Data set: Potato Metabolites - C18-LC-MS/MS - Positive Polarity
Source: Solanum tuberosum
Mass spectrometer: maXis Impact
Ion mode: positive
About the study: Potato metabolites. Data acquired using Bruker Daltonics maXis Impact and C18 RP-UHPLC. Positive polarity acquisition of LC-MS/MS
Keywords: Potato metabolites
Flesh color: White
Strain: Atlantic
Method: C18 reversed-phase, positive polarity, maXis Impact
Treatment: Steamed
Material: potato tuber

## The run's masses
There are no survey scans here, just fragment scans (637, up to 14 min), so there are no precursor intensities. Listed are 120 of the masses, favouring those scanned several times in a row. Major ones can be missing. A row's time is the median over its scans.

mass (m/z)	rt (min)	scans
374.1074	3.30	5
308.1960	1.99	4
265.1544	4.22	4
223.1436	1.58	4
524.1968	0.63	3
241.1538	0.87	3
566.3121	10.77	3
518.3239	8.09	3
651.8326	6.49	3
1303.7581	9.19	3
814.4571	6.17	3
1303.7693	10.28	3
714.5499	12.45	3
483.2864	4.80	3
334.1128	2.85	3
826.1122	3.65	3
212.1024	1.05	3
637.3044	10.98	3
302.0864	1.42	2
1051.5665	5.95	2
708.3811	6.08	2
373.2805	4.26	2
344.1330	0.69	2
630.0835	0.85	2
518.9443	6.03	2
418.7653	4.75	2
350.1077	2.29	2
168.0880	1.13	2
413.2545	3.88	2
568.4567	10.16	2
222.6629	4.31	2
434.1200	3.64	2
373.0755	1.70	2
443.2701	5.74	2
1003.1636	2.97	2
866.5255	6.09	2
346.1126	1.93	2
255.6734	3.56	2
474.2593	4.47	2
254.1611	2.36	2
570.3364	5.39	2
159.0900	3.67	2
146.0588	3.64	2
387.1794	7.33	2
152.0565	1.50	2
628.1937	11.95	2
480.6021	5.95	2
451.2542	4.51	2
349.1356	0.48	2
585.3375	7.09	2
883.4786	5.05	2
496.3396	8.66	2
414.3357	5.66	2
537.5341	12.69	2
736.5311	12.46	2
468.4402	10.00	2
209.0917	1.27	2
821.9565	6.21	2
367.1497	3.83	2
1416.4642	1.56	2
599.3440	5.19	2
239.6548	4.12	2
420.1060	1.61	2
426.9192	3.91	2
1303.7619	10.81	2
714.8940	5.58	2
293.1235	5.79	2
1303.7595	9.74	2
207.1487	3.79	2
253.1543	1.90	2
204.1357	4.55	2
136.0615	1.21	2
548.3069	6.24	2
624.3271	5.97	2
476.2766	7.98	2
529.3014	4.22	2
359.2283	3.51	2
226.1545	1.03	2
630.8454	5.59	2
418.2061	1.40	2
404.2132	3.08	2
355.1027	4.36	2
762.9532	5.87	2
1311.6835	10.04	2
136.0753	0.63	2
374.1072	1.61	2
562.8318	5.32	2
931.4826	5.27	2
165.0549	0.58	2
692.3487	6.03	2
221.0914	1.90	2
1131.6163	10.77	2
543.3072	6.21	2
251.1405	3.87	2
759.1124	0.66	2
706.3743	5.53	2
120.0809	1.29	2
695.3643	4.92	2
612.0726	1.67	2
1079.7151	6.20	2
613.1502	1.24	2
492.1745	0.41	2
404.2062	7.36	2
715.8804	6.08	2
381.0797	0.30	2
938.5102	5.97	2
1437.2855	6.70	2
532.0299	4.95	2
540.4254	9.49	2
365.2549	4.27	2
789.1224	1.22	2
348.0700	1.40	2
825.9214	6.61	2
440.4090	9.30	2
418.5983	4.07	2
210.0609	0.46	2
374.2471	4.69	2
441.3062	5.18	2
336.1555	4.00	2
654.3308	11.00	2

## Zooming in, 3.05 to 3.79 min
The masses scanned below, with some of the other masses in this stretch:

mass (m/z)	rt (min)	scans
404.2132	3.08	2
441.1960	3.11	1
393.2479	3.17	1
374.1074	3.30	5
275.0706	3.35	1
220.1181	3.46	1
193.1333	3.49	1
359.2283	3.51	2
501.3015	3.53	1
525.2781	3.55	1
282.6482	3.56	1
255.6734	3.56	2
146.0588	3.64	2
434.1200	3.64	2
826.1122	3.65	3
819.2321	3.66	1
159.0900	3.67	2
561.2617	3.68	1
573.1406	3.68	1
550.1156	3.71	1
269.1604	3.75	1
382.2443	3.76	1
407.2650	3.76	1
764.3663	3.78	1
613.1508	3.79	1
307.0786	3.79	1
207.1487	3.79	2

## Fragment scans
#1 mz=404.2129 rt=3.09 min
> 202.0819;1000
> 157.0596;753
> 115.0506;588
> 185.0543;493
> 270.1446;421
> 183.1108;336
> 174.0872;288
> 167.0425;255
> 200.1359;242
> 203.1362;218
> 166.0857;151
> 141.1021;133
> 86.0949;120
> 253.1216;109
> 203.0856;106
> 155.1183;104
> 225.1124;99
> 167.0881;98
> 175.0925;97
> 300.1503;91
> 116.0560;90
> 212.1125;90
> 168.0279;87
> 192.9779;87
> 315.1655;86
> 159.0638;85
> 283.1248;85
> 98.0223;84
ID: Likely formula C16H29N5O7 ([M+H]+, ion C16H30N5O7+). Confidence 0.96.
Peak assignments:
  115.0506: C4H7N2O2+
  141.1021: C7H13N2O+
  155.1183: C8H15N2O+
  157.0596: C6H9N2O3+
  166.0857: C9H12NO2+
  168.0279: C7H6NO4+
  174.0872: C6H12N3O3+
  183.1108: C7H13N5O+•
  202.0819: C7H12N3O4+
  212.1125: C7H18NO6+ (loss of C9H12N4O)
  253.1216: C15H15N3O+•
  270.1446: C12H20N3O4+ (loss of C4H10N2O3)
  283.1248: C8H19N4O7+ (loss of C8H11N)
  300.1503: C8H22N5O7+ (loss of C8H8)
  315.1655: C13H23N4O5+ (loss of C3H7NO2)
Possible structures for C16H29N5O7 [M+H]+ (probability):
  CC(C)CC(NC(=O)C(CC(N)=O)NC(=O)C(N)CO)C(=O)NC(C)C(=O)O (in silico): 12%
  CCC(C)C(NC(=O)C(CC(N)=O)NC(=O)C(N)CO)C(=O)NC(C)C(=O)O (in silico): 4%
  other: 84%

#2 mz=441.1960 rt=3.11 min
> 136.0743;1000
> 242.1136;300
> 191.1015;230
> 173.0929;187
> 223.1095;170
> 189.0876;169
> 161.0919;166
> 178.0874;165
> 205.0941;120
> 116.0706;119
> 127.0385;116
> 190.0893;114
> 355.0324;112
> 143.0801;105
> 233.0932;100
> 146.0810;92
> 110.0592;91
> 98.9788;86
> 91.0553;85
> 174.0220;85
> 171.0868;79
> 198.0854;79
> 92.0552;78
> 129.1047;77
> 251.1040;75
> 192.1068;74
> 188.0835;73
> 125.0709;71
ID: Fragments with one fitting formula: 171.0868 C6H11N4O2+, 161.0919 C6H13N2O3+, 146.0810 C6H12NO3+, 127.0385 C6H7O3+, 125.0709 C6H9N2O+, 116.0706 C5H10NO2+.

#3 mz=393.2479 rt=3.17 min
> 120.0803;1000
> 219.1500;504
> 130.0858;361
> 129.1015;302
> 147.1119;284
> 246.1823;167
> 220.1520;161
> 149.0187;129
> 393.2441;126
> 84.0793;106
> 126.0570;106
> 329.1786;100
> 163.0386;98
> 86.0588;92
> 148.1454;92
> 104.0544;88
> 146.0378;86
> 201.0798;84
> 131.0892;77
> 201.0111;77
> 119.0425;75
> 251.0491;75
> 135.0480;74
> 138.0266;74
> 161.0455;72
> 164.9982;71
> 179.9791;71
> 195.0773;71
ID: Tentatively phenylalanylvalyllysine, CC(C)C(NC(=O)C(N)Cc1ccccc1)C(=O)NC(CCCCN)C(=O)O or a related isomer (C20H32N4O4, [M+H]+). Confidence 0.52. Class: Polypeptides.
Peak assignments:
  130.0858: C6H12NO2+
  147.1119: C6H15N2O2+
  161.0455: C7H5N4O+
  163.0386: C9H7O3+
  393.2441: C20H33N4O4+ precursor
Possible structures for C20H32N4O4 [M+H]+ (probability):
  phenylalanylvalyllysine, CC(C)C(NC(=O)C(N)Cc1ccccc1)C(=O)NC(CCCCN)C(=O)O: 41%
  other: 59%

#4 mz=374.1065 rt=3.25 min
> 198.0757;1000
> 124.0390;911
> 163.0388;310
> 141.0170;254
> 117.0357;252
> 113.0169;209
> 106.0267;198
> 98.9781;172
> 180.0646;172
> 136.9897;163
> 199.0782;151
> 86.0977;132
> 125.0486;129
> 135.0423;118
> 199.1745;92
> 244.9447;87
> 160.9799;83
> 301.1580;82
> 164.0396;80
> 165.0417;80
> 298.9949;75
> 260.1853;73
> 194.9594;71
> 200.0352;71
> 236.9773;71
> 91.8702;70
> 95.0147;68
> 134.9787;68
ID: Likely formula C15H19NO10 ([M+H]+, ion C15H20NO10+). Confidence 0.90. Class: Organooxygen compounds. A better scan would help confirm this.
Peak assignments:
  124.0390: C6H6NO2+
  141.0170: C6H5O4+
  163.0388: C9H7O3+
  180.0646: C9H10NO3+ (loss of C6H10O7)
  198.0757: C9H12NO4+ (loss of C6H8O6)
Possible structures for C15H19NO10 [M+H]+ (probability):
  O=C(OCC(O)COC1OC(C(=O)O)C(O)C(O)C1O)c1cccnc1 (in silico): 13%
  O=C(OCC(CO)OC1OC(C(=O)O)C(O)C(O)C1O)c1cccnc1 (in silico): 6%
  other: 81%

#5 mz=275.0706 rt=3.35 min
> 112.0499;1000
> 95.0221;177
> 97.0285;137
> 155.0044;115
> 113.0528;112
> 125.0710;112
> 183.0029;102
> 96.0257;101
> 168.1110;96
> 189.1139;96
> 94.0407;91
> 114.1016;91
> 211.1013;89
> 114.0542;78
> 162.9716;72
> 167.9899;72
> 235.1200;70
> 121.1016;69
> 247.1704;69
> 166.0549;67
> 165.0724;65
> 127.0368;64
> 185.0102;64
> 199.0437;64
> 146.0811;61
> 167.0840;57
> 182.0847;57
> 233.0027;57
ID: Fragments with one fitting formula: 146.0811 C6H12NO3+, 125.0710 C6H9N2O+, 121.1016 C9H13+, 114.0542 C5H8NO2+, 97.0285 C5H5O2+.

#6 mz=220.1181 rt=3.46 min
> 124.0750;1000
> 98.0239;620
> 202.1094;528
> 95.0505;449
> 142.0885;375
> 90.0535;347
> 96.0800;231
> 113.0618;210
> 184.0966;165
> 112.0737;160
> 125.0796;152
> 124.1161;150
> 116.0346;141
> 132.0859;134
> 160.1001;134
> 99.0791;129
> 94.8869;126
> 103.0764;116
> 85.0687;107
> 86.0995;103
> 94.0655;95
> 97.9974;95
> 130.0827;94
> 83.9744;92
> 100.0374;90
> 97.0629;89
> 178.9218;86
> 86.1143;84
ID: Tentative composition C9H18NO5+. A better scan would help confirm this.

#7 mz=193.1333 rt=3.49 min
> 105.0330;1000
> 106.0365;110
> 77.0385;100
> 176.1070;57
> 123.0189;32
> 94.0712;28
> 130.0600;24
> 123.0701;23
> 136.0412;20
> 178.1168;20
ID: Likely formula C11H16N2O ([M+H]+, ion C11H17N2O+). A better scan would help confirm this. Confidence 0.79.
Peak assignments:
  77.0385: C6H5+ (loss of C5H12N2O)
  105.0330: C7H5O+ (loss of C4H12N2)
  176.1070: C11H14NO+ (loss of NH3)
Possible structures for C11H16N2O [M+H]+ (probability):
  N-[2-(dimethylamino)ethyl]benzamide, CN(C)CCNC(=O)c1ccccc1: 10%
  Aminobutyl benzamide, NCCCCNC(=O)c1ccccc1: 4%
  other: 86%

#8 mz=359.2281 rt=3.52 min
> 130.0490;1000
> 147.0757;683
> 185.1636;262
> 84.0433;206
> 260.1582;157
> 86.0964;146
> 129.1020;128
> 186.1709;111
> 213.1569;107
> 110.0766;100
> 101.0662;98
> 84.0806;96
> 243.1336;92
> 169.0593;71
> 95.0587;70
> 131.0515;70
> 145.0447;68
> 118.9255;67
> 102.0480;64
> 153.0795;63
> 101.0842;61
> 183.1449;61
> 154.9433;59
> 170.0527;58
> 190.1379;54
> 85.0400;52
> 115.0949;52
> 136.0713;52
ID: Likely formula C16H30N4O5 ([M+H]+, ion C16H31N4O5+). Confidence 0.92. Class: Polypeptides.
Peak assignments:
  84.0806: C5H10N+
  85.0400: C3H5N2O+
  86.0964: C5H12N+
  130.0490: C5H8NO3+
  136.0713: C3H10N3O3+
  147.0757: C5H11N2O3+
  185.1636: C10H21N2O+ (loss of C6H10N2O4)
  243.1336: C11H19N2O4+ (loss of C5H12N2O)

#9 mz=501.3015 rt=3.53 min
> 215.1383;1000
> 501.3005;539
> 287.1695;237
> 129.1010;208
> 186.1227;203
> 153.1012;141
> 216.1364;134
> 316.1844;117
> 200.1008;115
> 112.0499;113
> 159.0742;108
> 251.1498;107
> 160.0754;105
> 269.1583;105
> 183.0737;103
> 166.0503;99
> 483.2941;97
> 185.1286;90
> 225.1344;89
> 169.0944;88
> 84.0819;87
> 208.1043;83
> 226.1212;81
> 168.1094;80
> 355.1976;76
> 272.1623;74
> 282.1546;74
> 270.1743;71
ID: Likely formula C22H40N6O7 ([M+H]+, ion C22H41N6O7+). Confidence 0.74.
Peak assignments:
  112.0499: C4H6N3O+
  153.1012: C8H13N2O+
  160.0754: C10H10NO+
  166.0503: C8H8NO3+
  185.1286: C9H17N2O2+
  186.1227: C8H16N3O2+
  200.1008: C6H12N6O2+•
  208.1043: C5H14N5O4+
  215.1383: C10H19N2O3+
  216.1364: C12H16N4+•
  225.1344: C10H17N4O2+
  251.1498: C12H19N4O2+
  269.1583: C11H25O7+
  287.1695: C12H23N4O4+
  316.1844: C12H24N6O4+•
  355.1976: C16H27N4O5+ (loss of C6H14N2O2)
  501.3005: C22H41N6O7+ precursor

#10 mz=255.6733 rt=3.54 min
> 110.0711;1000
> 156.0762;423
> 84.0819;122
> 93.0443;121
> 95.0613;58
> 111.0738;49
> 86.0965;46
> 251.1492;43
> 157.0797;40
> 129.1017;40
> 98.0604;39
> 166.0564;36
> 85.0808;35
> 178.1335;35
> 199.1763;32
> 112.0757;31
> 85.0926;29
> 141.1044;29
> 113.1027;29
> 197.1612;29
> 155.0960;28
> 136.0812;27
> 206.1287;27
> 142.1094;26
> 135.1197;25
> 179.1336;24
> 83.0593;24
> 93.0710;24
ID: Unassigned.

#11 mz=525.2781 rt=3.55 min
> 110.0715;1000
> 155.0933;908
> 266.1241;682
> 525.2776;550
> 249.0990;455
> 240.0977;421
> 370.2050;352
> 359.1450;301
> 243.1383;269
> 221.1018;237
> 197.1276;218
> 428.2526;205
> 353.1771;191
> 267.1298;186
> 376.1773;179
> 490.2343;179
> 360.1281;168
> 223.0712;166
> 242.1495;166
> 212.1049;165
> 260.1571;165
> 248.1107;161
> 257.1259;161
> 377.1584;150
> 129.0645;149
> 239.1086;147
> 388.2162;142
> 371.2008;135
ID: No confident match or formula.

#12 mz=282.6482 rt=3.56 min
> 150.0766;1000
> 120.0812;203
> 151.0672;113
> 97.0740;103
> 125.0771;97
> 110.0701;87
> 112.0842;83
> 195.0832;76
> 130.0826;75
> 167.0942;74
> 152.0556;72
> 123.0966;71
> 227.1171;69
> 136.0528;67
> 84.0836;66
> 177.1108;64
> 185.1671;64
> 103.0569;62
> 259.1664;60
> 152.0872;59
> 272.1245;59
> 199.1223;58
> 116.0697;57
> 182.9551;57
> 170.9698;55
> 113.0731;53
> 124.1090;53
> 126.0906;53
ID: Not annotated.

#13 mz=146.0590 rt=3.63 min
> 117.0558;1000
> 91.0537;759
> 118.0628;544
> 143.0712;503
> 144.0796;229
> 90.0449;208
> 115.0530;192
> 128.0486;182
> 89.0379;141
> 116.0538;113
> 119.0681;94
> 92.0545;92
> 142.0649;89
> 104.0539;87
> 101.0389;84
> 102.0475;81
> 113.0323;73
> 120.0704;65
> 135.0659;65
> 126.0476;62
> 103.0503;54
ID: Losses from the precursor: H2O to 128.0486, CO to 118.0628. Fragments with one fitting formula: 128.0486 C9H6N+, 101.0389 C8H5+, 91.0537 C7H7+, 89.0379 C7H5+.

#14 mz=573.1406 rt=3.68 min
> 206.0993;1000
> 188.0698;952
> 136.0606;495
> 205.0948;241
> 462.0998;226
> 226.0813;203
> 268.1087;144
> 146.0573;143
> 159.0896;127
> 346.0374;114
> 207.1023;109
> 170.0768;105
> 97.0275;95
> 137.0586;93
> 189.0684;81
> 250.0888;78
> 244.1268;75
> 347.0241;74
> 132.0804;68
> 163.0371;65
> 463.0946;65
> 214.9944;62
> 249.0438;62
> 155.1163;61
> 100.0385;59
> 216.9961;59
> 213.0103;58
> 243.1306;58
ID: Fragments with one fitting formula: 132.0804 C9H10N+, 100.0385 C4H6NO2+.

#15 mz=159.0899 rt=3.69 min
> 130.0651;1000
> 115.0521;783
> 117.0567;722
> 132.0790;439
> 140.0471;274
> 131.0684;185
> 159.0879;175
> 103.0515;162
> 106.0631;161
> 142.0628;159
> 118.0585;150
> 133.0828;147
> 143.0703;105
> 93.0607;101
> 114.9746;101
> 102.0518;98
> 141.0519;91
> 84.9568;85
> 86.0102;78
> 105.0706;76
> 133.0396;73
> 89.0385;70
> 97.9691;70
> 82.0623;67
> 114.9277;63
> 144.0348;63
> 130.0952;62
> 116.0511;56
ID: Losses from the precursor: NH3 to 142.0628, HCN to 132.0790. Fragments with one fitting formula: 143.0703 C7H11O3+, 130.0651 C9H8N+, 89.0385 C7H5+.

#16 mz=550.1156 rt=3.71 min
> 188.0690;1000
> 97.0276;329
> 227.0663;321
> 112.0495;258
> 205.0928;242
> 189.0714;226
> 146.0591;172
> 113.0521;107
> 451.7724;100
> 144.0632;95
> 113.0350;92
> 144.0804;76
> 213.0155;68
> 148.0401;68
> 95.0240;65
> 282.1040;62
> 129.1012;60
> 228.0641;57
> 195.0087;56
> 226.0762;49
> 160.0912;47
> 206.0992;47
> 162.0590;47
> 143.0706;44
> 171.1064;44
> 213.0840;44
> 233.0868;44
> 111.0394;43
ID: Fragments with one fitting formula: 144.0804 C10H10N+, 95.0240 C4H3N2O+.

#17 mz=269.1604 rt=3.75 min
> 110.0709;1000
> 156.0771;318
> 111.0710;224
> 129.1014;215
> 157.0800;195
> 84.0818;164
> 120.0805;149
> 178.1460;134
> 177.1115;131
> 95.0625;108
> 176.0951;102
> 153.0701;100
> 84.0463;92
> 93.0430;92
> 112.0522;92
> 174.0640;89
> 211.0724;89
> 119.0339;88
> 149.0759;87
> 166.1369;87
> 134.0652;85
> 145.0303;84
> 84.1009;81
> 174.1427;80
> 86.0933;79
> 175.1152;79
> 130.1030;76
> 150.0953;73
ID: Ion formula C12H21N4O3+; adduct and structure open. Confidence 0.98. Class: Carboxylic acids and derivatives. May be an in-source fragment.
Peak assignments:
  110.0709: C5H8N3+ (loss of C7H13NO3)
  156.0771: C6H10N3O2+ (loss of C6H11NO)
  178.1460: C11H18N2+•

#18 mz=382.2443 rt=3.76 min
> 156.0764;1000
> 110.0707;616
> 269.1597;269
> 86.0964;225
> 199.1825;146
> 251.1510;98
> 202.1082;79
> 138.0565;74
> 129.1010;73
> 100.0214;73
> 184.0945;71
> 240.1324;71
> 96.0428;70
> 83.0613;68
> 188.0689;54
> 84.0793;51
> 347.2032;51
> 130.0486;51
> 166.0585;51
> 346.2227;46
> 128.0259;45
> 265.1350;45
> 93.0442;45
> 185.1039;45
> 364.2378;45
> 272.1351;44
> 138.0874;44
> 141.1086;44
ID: Likely formula C18H31N5O4 ([M+H]+, ion C18H32N5O4+). Confidence 0.80.
Peak assignments:
  86.0964: C5H12N+
  93.0442: C5H5N2+
  110.0707: C5H8N3+
  138.0874: C3H12N3O3+
  156.0764: C6H10N3O2+
  202.1082: C10H12N5+
  269.1597: C12H21N4O3+ (loss of C6H11NO)
  272.1351: C10H18N5O4+ (loss of C8H14)
  346.2227: C18H28N5O2+ (loss of 2 H2O)
Possible structures for C18H31N5O4 [M+H]+ (probability):
  CC(C)CC(N)C(=O)NC(CC(C)C)C(=O)NC(Cc1cnc[nH]1)C(=O)O: 14%
  CCC(C)C(N)C(=O)NC(C(=O)NC(Cc1cnc[nH]1)C(=O)O)C(C)CC: 13%
  CCC(C)C(N)C(=O)NC(CC(C)C)C(=O)NC(Cc1cnc[nH]1)C(=O)O: 12%
  CCC(C)C(NC(=O)C(N)CC(C)C)C(=O)NC(Cc1cnc[nH]1)C(=O)O: 5%
  CCC(C)C(N)C(=O)NC(Cc1cnc[nH]1)C(=O)NC(C(=O)O)C(C)CC: 3%
  other: 53%

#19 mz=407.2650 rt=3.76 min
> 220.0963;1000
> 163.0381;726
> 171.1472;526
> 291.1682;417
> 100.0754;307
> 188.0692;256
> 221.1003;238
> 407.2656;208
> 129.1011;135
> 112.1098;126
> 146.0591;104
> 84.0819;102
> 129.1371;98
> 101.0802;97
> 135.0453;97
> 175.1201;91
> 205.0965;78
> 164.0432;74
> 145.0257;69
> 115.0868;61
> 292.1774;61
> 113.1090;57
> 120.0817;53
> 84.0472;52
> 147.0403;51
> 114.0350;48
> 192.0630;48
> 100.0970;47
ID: Fragments with one fitting formula: 115.0868 C5H11N2O+, 100.0754 C5H10NO+.

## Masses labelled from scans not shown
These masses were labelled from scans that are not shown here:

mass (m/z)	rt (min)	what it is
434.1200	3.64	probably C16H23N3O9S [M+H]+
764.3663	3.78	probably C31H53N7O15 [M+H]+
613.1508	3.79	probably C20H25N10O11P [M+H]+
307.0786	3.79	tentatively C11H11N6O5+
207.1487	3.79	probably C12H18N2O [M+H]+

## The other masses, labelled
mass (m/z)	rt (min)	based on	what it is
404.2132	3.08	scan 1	probably C16H29N5O7 [M+H]+
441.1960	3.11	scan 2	unlabelled
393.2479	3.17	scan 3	tentatively phenylalanylvalyllysine or an isomer, C20H32N4O4 [M+H]+
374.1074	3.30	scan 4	probably C15H19NO10 [M+H]+
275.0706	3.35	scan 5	unlabelled
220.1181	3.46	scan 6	tentatively C9H18NO5+
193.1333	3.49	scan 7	probably C11H16N2O [M+H]+
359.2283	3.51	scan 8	probably C16H30N4O5 [M+H]+
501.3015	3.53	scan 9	probably C22H40N6O7 [M+H]+
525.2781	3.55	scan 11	unlabelled
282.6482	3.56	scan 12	unlabelled
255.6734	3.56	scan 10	unlabelled
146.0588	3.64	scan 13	unlabelled
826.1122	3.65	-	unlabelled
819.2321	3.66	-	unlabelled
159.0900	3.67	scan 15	unlabelled
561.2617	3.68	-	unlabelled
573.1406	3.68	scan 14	unlabelled
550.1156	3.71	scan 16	unlabelled
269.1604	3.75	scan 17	C12H21N4O3+
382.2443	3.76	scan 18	probably C18H31N5O4 [M+H]+
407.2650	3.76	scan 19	unlabelled